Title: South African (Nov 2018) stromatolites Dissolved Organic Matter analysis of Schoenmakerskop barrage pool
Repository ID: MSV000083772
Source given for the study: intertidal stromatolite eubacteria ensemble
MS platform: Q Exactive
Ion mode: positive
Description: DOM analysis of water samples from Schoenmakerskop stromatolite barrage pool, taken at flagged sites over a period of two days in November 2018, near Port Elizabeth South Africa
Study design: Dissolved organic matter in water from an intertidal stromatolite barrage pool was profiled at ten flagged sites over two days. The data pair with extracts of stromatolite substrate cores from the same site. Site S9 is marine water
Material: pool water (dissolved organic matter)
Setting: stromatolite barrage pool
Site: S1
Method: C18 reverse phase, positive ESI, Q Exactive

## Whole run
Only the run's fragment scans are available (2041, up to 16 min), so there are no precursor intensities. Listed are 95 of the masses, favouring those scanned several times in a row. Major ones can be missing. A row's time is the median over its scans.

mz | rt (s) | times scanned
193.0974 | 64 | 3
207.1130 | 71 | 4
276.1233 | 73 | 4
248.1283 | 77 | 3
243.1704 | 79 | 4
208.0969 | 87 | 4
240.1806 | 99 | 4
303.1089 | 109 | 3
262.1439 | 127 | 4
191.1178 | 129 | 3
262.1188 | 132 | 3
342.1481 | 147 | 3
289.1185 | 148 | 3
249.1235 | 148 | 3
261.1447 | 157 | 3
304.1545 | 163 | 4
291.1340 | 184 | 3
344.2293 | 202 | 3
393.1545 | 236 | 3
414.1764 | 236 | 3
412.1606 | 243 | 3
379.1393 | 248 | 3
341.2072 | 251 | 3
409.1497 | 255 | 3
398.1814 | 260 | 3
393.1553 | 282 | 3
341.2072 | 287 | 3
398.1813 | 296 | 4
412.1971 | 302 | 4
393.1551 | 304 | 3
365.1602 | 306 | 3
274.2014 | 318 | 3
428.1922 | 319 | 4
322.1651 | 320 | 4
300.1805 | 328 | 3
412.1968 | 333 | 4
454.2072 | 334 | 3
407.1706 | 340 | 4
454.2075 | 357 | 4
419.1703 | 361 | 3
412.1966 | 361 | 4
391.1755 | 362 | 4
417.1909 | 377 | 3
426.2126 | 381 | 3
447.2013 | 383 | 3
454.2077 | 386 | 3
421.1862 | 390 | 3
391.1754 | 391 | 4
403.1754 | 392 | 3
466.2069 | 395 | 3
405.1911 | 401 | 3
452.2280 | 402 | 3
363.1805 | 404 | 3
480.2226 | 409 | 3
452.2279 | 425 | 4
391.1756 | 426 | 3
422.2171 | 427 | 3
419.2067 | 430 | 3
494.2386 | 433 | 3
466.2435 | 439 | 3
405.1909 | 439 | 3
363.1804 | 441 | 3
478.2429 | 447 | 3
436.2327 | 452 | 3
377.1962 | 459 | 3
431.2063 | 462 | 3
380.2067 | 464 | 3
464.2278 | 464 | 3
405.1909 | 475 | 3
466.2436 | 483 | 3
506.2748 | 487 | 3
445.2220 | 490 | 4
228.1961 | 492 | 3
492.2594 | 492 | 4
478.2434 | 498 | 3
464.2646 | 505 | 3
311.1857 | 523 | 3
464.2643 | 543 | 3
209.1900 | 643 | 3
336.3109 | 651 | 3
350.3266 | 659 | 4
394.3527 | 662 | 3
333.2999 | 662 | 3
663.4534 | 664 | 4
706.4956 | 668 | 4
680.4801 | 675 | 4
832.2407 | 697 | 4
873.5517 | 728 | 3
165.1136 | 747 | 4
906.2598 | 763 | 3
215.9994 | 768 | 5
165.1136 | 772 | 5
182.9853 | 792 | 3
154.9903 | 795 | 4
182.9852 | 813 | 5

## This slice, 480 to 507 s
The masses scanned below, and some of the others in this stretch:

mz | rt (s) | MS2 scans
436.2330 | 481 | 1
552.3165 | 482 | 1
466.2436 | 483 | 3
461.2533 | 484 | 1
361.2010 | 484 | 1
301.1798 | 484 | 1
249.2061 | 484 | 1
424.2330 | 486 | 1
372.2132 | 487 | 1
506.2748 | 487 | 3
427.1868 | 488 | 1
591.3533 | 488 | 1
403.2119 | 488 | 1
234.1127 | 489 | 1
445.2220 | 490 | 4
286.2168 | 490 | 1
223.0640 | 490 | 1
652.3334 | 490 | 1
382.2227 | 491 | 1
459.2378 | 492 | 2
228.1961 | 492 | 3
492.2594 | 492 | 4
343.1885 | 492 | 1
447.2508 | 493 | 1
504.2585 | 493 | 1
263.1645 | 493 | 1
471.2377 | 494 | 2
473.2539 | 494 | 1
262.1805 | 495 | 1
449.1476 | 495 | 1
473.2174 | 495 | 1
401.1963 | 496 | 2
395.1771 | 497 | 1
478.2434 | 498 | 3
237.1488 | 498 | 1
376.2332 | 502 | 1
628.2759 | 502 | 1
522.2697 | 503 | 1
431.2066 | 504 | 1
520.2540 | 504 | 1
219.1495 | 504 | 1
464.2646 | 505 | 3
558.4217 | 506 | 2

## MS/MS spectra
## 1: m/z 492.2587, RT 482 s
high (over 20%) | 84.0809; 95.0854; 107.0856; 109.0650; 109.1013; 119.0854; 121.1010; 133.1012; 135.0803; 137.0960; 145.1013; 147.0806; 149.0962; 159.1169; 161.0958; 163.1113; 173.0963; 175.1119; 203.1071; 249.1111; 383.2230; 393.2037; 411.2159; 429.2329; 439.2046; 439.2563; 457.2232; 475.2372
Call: The ion is C26H38NO8+. (p = 0.96).
Fragment ions:
  457.2232 C26H33O7+ loss of H2O + NH3
  439.2563 C23H37NO7+•
  411.2159 C25H31O5+
  249.1111 C14H17O4+
  203.1071 C13H15O2+
  175.1119 C12H15O+
  173.0963 C12H13O+
  163.1113 C11H15O+
  161.0958 C11H13O+
  159.1169 C12H15+
  149.0962 C10H13O+
  147.0806 C10H11O+
  145.1013 C11H13+
  137.0960 C9H13O+
  135.0803 C9H11O+
  133.1012 C10H13+
  121.1010 C9H13+
  119.0854 C9H11+
  109.1013 C8H13+
  109.0650 C7H9O+
  107.0856 C8H11+
  95.0854 C7H11+

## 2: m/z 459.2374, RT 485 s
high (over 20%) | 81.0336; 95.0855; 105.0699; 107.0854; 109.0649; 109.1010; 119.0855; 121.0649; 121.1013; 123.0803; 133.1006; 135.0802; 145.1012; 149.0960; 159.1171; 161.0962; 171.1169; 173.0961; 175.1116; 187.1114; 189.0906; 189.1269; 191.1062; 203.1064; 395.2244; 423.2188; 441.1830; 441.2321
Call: The ion is C26H35O7+. (p = 0.97).
Fragment ions:
  203.1064 C13H15O2+
  191.1062 C12H15O2+
  189.1269 C13H17O+
  189.0906 C12H13O2+
  187.1114 C13H15O+
  175.1116 C12H15O+
  173.0961 C12H13O+
  171.1169 C13H15+
  161.0962 C11H13O+
  159.1171 C12H15+
  149.0960 C10H13O+
  145.1012 C11H13+
  135.0802 C9H11O+
  133.1006 C10H13+
  123.0803 C8H11O+
  121.1013 C9H13+
  121.0649 C8H9O+
  119.0855 C9H11+
  109.1010 C8H13+
  109.0649 C7H9O+
  107.0854 C8H11+
  105.0699 C8H9+
  95.0855 C7H11+
  81.0336 C5H5O+

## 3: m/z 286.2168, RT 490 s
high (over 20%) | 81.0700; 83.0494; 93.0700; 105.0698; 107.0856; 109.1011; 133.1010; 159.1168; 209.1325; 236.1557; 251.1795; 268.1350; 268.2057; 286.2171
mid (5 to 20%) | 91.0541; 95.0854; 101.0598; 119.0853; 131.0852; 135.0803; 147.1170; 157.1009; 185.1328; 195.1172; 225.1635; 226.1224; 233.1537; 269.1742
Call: The ion is C19H28NO+. (p = 0.91).
Fragment ions:
  286.2171 C19H28NO+ precursor
  268.2057 C19H26N+ loss of H2O
  251.1795 C19H23+ loss of H2O + NH3
  236.1557 C18H20+•
  225.1635 C17H21+ loss of C2H7NO
  209.1325 C16H17+
  185.1328 C14H17+
  159.1168 C12H15+
  157.1009 C12H13+
  147.1170 C11H15+
  135.0803 C9H11O+
  133.1010 C10H13+
  131.0852 C10H11+
  119.0853 C9H11+
  109.1011 C8H13+
  107.0856 C8H11+
  105.0698 C8H9+
  95.0854 C7H11+
  93.0700 C7H9+
  91.0541 C7H7+
  83.0494 C5H7O+
  81.0700 C6H9+

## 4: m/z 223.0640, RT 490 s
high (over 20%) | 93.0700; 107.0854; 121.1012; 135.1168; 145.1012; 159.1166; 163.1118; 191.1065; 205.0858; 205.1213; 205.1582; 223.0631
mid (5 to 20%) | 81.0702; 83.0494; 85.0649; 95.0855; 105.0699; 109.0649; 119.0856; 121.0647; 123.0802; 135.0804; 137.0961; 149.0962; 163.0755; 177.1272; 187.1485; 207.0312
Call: Small ions: 135.0804 C9H11O+, 121.0647 C8H9O+, 119.0856 C9H11+, 109.0649 C7H9O+, 107.0854 C8H11+, 105.0699 C8H9+, 95.0855 C7H11+, 93.0700 C7H9+, 85.0649 C5H9O+, 83.0494 C5H7O+, 81.0702 C6H9+.

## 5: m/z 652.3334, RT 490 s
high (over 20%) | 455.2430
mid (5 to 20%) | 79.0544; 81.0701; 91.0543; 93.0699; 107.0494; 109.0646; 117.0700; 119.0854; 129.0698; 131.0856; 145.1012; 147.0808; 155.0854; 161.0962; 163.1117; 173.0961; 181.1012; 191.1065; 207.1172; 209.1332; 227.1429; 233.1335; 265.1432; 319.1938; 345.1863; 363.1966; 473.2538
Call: Ion C33H50NO12+, likely [M+NH4]+ of C33H46O12; structure open. (p = 0.78).
Fragment ions:
  473.2538 C27H37O7+
  455.2430 C27H35O6+
  265.1432 C15H21O4+
  227.1429 C16H19O+
  209.1332 C16H17+
  207.1172 C16H15+
  191.1065 C12H15O2+
  181.1012 C14H13+
  173.0961 C12H13O+
  163.1117 C11H15O+
  161.0962 C11H13O+
  155.0854 C12H11+
  147.0808 C10H11O+
  145.1012 C11H13+
  131.0856 C10H11+
  129.0698 C10H9+
  119.0854 C9H11+
  117.0700 C9H9+
  109.0646 C7H9O+
  107.0494 C7H7O+
  93.0699 C7H9+
  91.0543 C7H7+
  81.0701 C6H9+
  79.0544 C6H7+

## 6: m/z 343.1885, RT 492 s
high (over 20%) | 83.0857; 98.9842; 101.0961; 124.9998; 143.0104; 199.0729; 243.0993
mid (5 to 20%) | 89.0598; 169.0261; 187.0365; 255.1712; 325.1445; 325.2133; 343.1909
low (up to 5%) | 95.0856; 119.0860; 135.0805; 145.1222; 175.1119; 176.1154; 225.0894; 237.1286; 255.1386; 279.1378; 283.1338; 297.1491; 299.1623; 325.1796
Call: [M+H]+ of C14H31O7P; best candidate, uncertain: bis(2-butoxyethyl) 2-hydroxyethyl phosphate, CCCCOCCOP(=O)(OCCO)OCCOCCCC. (p = 0.63).
Fragment ions:
  343.1909 C14H32O7P+ precursor
  299.1623 C12H28O6P+ loss of C2H4O
  255.1712 C11H28O4P+ loss of C3H4O3
  243.0993 C8H20O6P+
  225.0894 C8H18O5P+
  199.0729 C6H16O5P+
  187.0365 C4H12O6P+
  175.1119 C12H15O+
  169.0261 C4H10O5P+
  143.0104 C2H8O5P+
  124.9998 C2H6O4P+
  101.0961 C6H13O+
  98.9842 H4O4P+
  89.0598 C4H9O2+
  83.0857 C6H11+
Possible structures for C14H31O7P [M+H]+ (probability):
  bis(2-butoxyethyl) 2-hydroxyethyl phosphate, CCCCOCCOP(=O)(OCCO)OCCOCCCC, p=0.63
  CCCCOCCOCCOP(=O)(O)OCCOCCCC (in silico), p=0.05
  none of these, p=0.32

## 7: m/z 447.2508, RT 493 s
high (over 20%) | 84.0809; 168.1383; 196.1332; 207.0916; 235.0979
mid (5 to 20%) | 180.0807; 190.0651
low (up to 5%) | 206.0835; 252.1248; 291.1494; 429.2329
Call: [M+H]+ of C25H30N6O2, probably CCCCC(=O)NC1(C(=O)NCc2ccc(-c3ccccc3-c3nn[nH]n3)cc2)CCCC1. (p = 0.76).
Fragment ions:
  252.1248 C14H14N5+ (piece *NCc1ccc(-c2ccccc2-c2nn[nH]n2)cc1)
  235.0979 C14H11N4+ (piece *Cc1ccc(-c2ccccc2-c2nn[nH]n2)cc1)
  207.0916 C14H11N2+
  196.1332 C11H18NO2+ (piece *C(=O)C1(NC(=O)CCCC)CCCC1)
  190.0651 C14H8N+
  180.0807 C13H10N+
  168.1383 C10H18NO+ (piece *C1(NC(=O)CCCC)CCCC1)
  84.0809 C5H10N+
Possible structures for C25H30N6O2 [M+H]+ (probability):
  CCCCC(=O)NC1(C(=O)NCc2ccc(-c3ccccc3-c3nn[nH]n3)cc2)CCCC1, p=0.76
  none of these, p=0.24

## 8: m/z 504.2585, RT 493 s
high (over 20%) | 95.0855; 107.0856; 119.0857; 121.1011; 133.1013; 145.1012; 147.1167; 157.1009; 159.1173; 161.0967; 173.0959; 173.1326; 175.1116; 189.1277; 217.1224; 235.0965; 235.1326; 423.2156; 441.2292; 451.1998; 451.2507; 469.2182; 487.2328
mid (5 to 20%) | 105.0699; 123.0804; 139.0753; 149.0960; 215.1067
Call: Losses from the precursor: NH3 to 487.2328. Small ions: 173.1326 C13H17+, 157.1009 C12H13+, 149.0960 C10H13O+, 147.1167 C11H15+, 145.1012 C11H13+, 139.0753 C8H11O2+, 133.1013 C10H13+, 123.0804 C8H11O+, 121.1011 C9H13+, 119.0857 C9H11+, 107.0856 C8H11+, 105.0699 C8H9+, 95.0855 C7H11+.

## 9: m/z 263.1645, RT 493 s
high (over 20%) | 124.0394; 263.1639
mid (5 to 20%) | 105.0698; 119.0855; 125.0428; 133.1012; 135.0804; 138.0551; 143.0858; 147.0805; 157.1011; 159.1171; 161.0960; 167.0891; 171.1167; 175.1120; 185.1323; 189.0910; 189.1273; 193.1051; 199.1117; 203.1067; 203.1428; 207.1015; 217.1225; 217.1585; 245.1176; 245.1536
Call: The ion is C16H23O3+. (p = 1.00).
Fragment ions:
  263.1639 C16H23O3+ precursor
  245.1536 C16H21O2+ loss of H2O
  217.1585 C15H21O+ loss of CH2O2
  217.1225 C14H17O2+ loss of C2H6O
  207.1015 C12H15O3+ loss of C4H8
  203.1428 C14H19O+ loss of C2H4O2
  203.1067 C13H15O2+ loss of C3H8O
  199.1117 C14H15O+
  189.1273 C13H17O+ loss of C3H6O2
  189.0910 C12H13O2+ loss of C4H10O
  185.1323 C14H17+ loss of C2H6O3
  175.1120 C12H15O+ loss of C4H8O2
  171.1167 C13H15+ loss of C3H8O3
  161.0960 C11H13O+
  159.1171 C12H15+
  157.1011 C12H13+
  147.0805 C10H11O+
  143.0858 C11H11+
  135.0804 C9H11O+
  133.1012 C10H13+
  119.0855 C9H11+
  105.0698 C8H9+

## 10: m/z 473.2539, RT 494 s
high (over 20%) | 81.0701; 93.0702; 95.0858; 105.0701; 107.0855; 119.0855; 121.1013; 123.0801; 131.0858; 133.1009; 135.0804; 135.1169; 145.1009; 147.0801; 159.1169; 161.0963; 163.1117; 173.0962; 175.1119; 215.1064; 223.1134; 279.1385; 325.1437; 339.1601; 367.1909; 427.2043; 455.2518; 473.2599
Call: The ion is C27H37O7+. (p = 0.98).
Fragment ions:
  367.1909 C23H27O4+
  325.1437 C20H21O4+
  279.1385 C19H19O2+
  215.1064 C14H15O2+
  175.1119 C12H15O+
  173.0962 C12H13O+
  163.1117 C11H15O+
  161.0963 C11H13O+
  159.1169 C12H15+
  147.0801 C10H11O+
  145.1009 C11H13+
  135.1169 C10H15+
  135.0804 C9H11O+
  133.1009 C10H13+
  131.0858 C10H11+
  123.0801 C8H11O+
  121.1013 C9H13+
  119.0855 C9H11+
  107.0855 C8H11+
  105.0701 C8H9+
  95.0858 C7H11+
  93.0702 C7H9+
  81.0701 C6H9+
Possible structures for C27H36O7 [M+H]+ (probability):
  3-Deoxy-3Beta-Hydroxyangolensic Acid Methyl Ester, C=C1C2CCC3(C)C(c4ccoc4)OC(=O)CC13OC1CC(O)C(C)(C)C(CC(=O)OC)C12C, p=0.06
  COC(=O)CC1C(C)(C)C(=O)CC2OC3CC4(C)C(c5ccoc5)CC(O)C45OC5(C)C3C21C, p=0.04
  COC(=O)CC1C2(C)C3=C(C)C(C4CCOC4)CC3OC2C2OC(=O)C3(C)CCC(=O)C1(C)C23, p=0.04
  none of these, p=0.86

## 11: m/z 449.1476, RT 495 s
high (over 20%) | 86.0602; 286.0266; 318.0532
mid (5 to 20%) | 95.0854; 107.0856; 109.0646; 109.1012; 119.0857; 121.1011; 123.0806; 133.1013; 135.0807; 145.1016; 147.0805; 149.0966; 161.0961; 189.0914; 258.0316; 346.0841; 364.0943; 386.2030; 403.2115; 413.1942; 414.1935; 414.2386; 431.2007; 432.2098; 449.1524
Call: Ion C22H26ClN2O6+, likely [M+H]+ of C22H25ClN2O6; structure open. (p = 0.88).
Fragment ions:
  449.1524 C22H26ClN2O6+ precursor
  364.0943 C18H19ClNO5+ loss of C4H7NO
  346.0841 C18H17ClNO4+
  318.0532 C16H13ClNO4+
  286.0266 C15H9ClNO3+
  258.0316 C14H9ClNO2+
  189.0914 C12H13O2+
  161.0961 C11H13O+
  149.0966 C10H13O+
  147.0805 C10H11O+
  145.1016 C11H13+
  135.0807 C9H11O+
  133.1013 C10H13+
  123.0806 C8H11O+
  121.1011 C9H13+
  119.0857 C9H11+
  109.1012 C8H13+
  109.0646 C7H9O+
  107.0856 C8H11+
  95.0854 C7H11+
  86.0602 C4H8NO+
Possible structures for C22H25ClN2O6 [M+H]+ (probability):
  CCOC(=O)c1c(COCCNC(C)=O)nc(C)c(C(=O)OC)c1-c1ccccc1Cl (in silico), p=0.20
  none of these, p=0.80

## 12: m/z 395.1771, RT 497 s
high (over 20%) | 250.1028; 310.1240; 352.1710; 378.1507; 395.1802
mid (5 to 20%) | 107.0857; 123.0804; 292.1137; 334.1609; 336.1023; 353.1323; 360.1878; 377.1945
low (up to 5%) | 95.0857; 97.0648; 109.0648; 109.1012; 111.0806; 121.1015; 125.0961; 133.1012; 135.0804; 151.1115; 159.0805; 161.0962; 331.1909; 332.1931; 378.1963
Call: Ion C23H24FN2O3+, likely [M+H]+ of C23H23FN2O3; structure open. (p = 0.98). Class: Pyrroles.
Fragment ions:
  395.1802 C23H24FN2O3+ precursor
  378.1507 C23H21FNO3+ loss of NH3
  352.1710 C22H23FNO2+ loss of HNCO
  336.1023 C20H15FNO3+ loss of C3H9N
  334.1609 C22H21FNO+ loss of CH3NO2
  310.1240 C19H17FNO2+ loss of C4H7NO
  292.1137 C19H15FNO+
  250.1028 C17H13FN+
  133.1012 C10H13+
  123.0804 C8H11O+
  111.0806 C7H11O+
  95.0857 C7H11+

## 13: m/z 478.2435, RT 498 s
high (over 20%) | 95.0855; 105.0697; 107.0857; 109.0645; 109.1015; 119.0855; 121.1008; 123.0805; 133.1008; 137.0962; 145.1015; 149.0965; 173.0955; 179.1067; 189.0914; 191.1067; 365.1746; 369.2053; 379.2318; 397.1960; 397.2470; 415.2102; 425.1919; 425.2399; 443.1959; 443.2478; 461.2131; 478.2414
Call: The ion is C25H36NO8+. (p = 0.97).
Fragment ions:
  478.2414 C25H36NO8+ precursor
  425.2399 C22H35NO7+•
  415.2102 C24H31O6+ loss of CH5NO2
  369.2053 C23H29O4+
  365.1746 C23H25O4+
  191.1067 C12H15O2+
  189.0914 C12H13O2+
  179.1067 C11H15O2+
  173.0955 C12H13O+
  149.0965 C10H13O+
  145.1015 C11H13+
  137.0962 C9H13O+
  133.1008 C10H13+
  123.0805 C8H11O+
  121.1008 C9H13+
  119.0855 C9H11+
  109.1015 C8H13+
  109.0645 C7H9O+
  107.0857 C8H11+
  105.0697 C8H9+
  95.0855 C7H11+

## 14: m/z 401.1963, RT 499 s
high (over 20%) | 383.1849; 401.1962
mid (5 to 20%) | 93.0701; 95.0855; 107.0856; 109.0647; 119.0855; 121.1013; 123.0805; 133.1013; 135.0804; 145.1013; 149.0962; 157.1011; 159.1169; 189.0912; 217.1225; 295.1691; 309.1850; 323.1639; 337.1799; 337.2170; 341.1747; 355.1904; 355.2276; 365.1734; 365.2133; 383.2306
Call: [M+H]+ of C23H28O6; best candidate, uncertain: CC12CCC(=O)C=C1CC(C(=O)O)C1C3CCC4(CCC(=O)O4)C3(C)CC3OC312. (p = 0.61).
Fragment ions:
  401.1962 C23H29O6+ precursor
  383.1849 C23H27O5+ loss of H2O
  355.1904 C22H27O4+ loss of CH2O2
  341.1747 C21H25O4+ loss of C2H4O2
  337.1799 C22H25O3+ loss of CH2O2 + H2O
  323.1639 C21H23O3+ loss of C2H6O3
  309.1850 C21H25O2+ loss of C2H4O4
  295.1691 C20H23O2+
  217.1225 C14H17O2+
  189.0912 C12H13O2+
  159.1169 C12H15+
  157.1011 C12H13+
  149.0962 C10H13O+
  145.1013 C11H13+
  135.0804 C9H11O+
  133.1013 C10H13+
  123.0805 C8H11O+
  121.1013 C9H13+
  119.0855 C9H11+
  109.0647 C7H9O+
  107.0856 C8H11+
  95.0855 C7H11+
  93.0701 C7H9+
Possible structures for C23H28O6 [M+H]+ (probability):
  CC12CCC(=O)C=C1CC(C(=O)O)C1C3CCC4(CCC(=O)O4)C3(C)CC3OC312, p=0.61
  CC12CC3OC34C(C3CC5(CC(=O)CCC54C)OC3=O)C1CCC21CCC(=O)O1, p=0.09
  CC12CCC(=O)C=C1CC(C(=O)O)C1C2C(=O)CC2(C)C1CCC21CCC(=O)O1, p=0.04
  none of these, p=0.26

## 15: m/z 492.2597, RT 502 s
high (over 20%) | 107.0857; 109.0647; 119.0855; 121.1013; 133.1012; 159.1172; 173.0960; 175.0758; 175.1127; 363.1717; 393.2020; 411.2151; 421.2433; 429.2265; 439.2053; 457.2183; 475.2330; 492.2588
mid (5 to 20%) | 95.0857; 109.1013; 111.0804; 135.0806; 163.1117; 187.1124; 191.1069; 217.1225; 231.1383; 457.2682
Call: Ion C26H38NO8+, likely [M+NH4]+ of C26H34O8; structure open. (p = 0.92).
Fragment ions:
  492.2588 C26H38NO8+ precursor
  475.2330 C26H35O8+ loss of NH3
  429.2265 C25H33O6+ loss of CH5NO2
  231.1383 C15H19O2+
  217.1225 C14H17O2+
  191.1069 C12H15O2+
  187.1124 C13H15O+
  175.0758 C11H11O2+
  173.0960 C12H13O+
  163.1117 C11H15O+
  159.1172 C12H15+
  135.0806 C9H11O+
  133.1012 C10H13+
  121.1013 C9H13+
  119.0855 C9H11+
  111.0804 C7H11O+
  109.1013 C8H13+
  109.0647 C7H9O+
  107.0857 C8H11+
  95.0857 C7H11+

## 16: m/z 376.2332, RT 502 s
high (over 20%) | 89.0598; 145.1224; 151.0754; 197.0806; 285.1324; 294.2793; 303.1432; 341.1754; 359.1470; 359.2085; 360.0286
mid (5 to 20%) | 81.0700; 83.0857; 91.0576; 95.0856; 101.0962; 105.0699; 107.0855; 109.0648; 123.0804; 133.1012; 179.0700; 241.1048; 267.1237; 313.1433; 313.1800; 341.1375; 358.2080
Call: Candidate ion formulas, none certain: C18H34NO7+ 0.56. The first would be C18H30O7 as [M+NH4]+. If C18H34NO7+: assigned product ions: 303.1432 C14H23O7+, 197.0806 C10H13O4+, 179.0700 C10H11O3+, 151.0754 C9H11O2+, 145.1224 C8H17O2+, 133.1012 C10H13+, 123.0804 C8H11O+, 109.0648 C7H9O+, 107.0855 C8H11+, 105.0699 C8H9+, 101.0962 C6H13O+, 95.0856 C7H11+, 89.0598 C4H9O2+, 83.0857 C6H11+, 81.0700 C6H9+.

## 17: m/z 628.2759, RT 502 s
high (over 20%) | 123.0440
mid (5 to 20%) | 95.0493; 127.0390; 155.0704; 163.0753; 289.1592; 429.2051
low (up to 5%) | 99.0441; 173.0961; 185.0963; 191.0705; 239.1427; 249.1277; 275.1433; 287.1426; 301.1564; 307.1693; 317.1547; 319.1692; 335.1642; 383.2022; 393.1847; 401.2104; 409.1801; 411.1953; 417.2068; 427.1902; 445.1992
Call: Small ions: 155.0704 C8H11O3+, 127.0390 C6H7O3+, 123.0440 C7H7O2+, 95.0493 C6H7O+.

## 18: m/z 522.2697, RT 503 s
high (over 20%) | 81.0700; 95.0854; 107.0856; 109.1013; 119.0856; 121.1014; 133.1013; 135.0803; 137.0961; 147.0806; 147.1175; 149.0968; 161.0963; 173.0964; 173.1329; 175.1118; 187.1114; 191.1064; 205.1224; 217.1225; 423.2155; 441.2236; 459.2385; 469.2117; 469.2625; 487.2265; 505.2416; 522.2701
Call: Ion C27H40NO9+, likely [M+NH4]+ of C27H36O9; structure open. (p = 0.95).
Fragment ions:
  522.2701 C27H40NO9+ precursor
  505.2416 C27H37O9+ loss of NH3
  459.2385 C26H35O7+ loss of CH5NO2
  423.2155 C26H31O5+
  217.1225 C14H17O2+
  205.1224 C13H17O2+
  191.1064 C12H15O2+
  187.1114 C13H15O+
  175.1118 C12H15O+
  173.1329 C13H17+
  173.0964 C12H13O+
  161.0963 C11H13O+
  149.0968 C10H13O+
  147.1175 C11H15+
  147.0806 C10H11O+
  137.0961 C9H13O+
  135.0803 C9H11O+
  133.1013 C10H13+
  121.1014 C9H13+
  119.0856 C9H11+
  109.1013 C8H13+
  107.0856 C8H11+
  95.0854 C7H11+
  81.0700 C6H9+

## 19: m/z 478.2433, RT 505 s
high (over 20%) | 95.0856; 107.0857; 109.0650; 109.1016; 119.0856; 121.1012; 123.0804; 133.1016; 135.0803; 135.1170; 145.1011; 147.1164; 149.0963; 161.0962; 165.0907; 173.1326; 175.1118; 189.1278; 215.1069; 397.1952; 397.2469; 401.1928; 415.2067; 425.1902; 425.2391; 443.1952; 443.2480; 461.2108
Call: Ion C25H36NO8+, likely [M+NH4]+ of C25H32O8; structure open. (p = 0.93).
Fragment ions:
  215.1069 C14H15O2+
  189.1278 C13H17O+
  175.1118 C12H15O+
  173.1326 C13H17+
  165.0907 C10H13O2+
  161.0962 C11H13O+
  149.0963 C10H13O+
  147.1164 C11H15+
  145.1011 C11H13+
  135.1170 C10H15+
  135.0803 C9H11O+
  133.1016 C10H13+
  123.0804 C8H11O+
  121.1012 C9H13+
  119.0856 C9H11+
  109.1016 C8H13+
  109.0650 C7H9O+
  107.0857 C8H11+
  95.0856 C7H11+

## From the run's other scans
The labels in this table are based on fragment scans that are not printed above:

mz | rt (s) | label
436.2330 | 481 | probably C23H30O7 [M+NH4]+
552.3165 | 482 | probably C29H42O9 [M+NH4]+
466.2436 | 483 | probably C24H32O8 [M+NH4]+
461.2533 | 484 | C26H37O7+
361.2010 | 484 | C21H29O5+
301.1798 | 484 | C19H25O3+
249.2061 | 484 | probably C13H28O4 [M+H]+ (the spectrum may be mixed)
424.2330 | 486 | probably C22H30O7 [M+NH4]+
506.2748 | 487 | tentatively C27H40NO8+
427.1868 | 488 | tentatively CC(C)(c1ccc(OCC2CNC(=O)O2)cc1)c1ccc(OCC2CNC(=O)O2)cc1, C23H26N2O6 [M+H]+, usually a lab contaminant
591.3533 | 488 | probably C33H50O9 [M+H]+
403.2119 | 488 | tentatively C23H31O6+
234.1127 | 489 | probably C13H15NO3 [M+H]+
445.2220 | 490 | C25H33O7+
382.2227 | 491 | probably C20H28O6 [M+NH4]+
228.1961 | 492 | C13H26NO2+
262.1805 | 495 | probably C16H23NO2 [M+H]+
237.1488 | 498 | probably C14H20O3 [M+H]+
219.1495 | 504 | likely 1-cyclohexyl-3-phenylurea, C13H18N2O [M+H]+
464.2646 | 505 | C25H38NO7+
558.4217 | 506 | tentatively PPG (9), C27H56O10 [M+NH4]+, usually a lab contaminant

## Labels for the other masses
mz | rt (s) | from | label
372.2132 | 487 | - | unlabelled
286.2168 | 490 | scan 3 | C19H28NO+
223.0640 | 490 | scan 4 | unlabelled
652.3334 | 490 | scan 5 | probably C33H46O12 [M+NH4]+
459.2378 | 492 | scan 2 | C26H35O7+
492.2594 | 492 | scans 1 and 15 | probably C26H34O8 [M+NH4]+
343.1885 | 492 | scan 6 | tentatively bis(2-butoxyethyl) 2-hydroxyethyl phosphate, C14H31O7P [M+H]+, usually a lab contaminant
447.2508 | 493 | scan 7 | likely CCCCC(=O)NC1(C(=O)NCc2ccc(-c3ccccc3-c3nn[nH]n3)cc2)CCCC1, C25H30N6O2 [M+H]+
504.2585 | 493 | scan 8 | unlabelled
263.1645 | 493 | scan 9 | C16H23O3+
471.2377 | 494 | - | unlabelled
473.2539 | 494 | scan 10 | C27H37O7+
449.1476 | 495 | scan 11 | probably C22H25ClN2O6 [M+H]+
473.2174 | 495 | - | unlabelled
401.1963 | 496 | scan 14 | tentatively CC12CCC(=O)C=C1CC(C(=O)O)C1C3CCC4(CCC(=O)O4)C3(C)CC3OC312, C23H28O6 [M+H]+
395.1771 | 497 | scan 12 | probably C23H23FN2O3 [M+H]+
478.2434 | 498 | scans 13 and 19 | probably C25H32O8 [M+NH4]+
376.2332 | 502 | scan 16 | unlabelled
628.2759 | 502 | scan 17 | unlabelled
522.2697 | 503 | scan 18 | probably C27H36O9 [M+NH4]+
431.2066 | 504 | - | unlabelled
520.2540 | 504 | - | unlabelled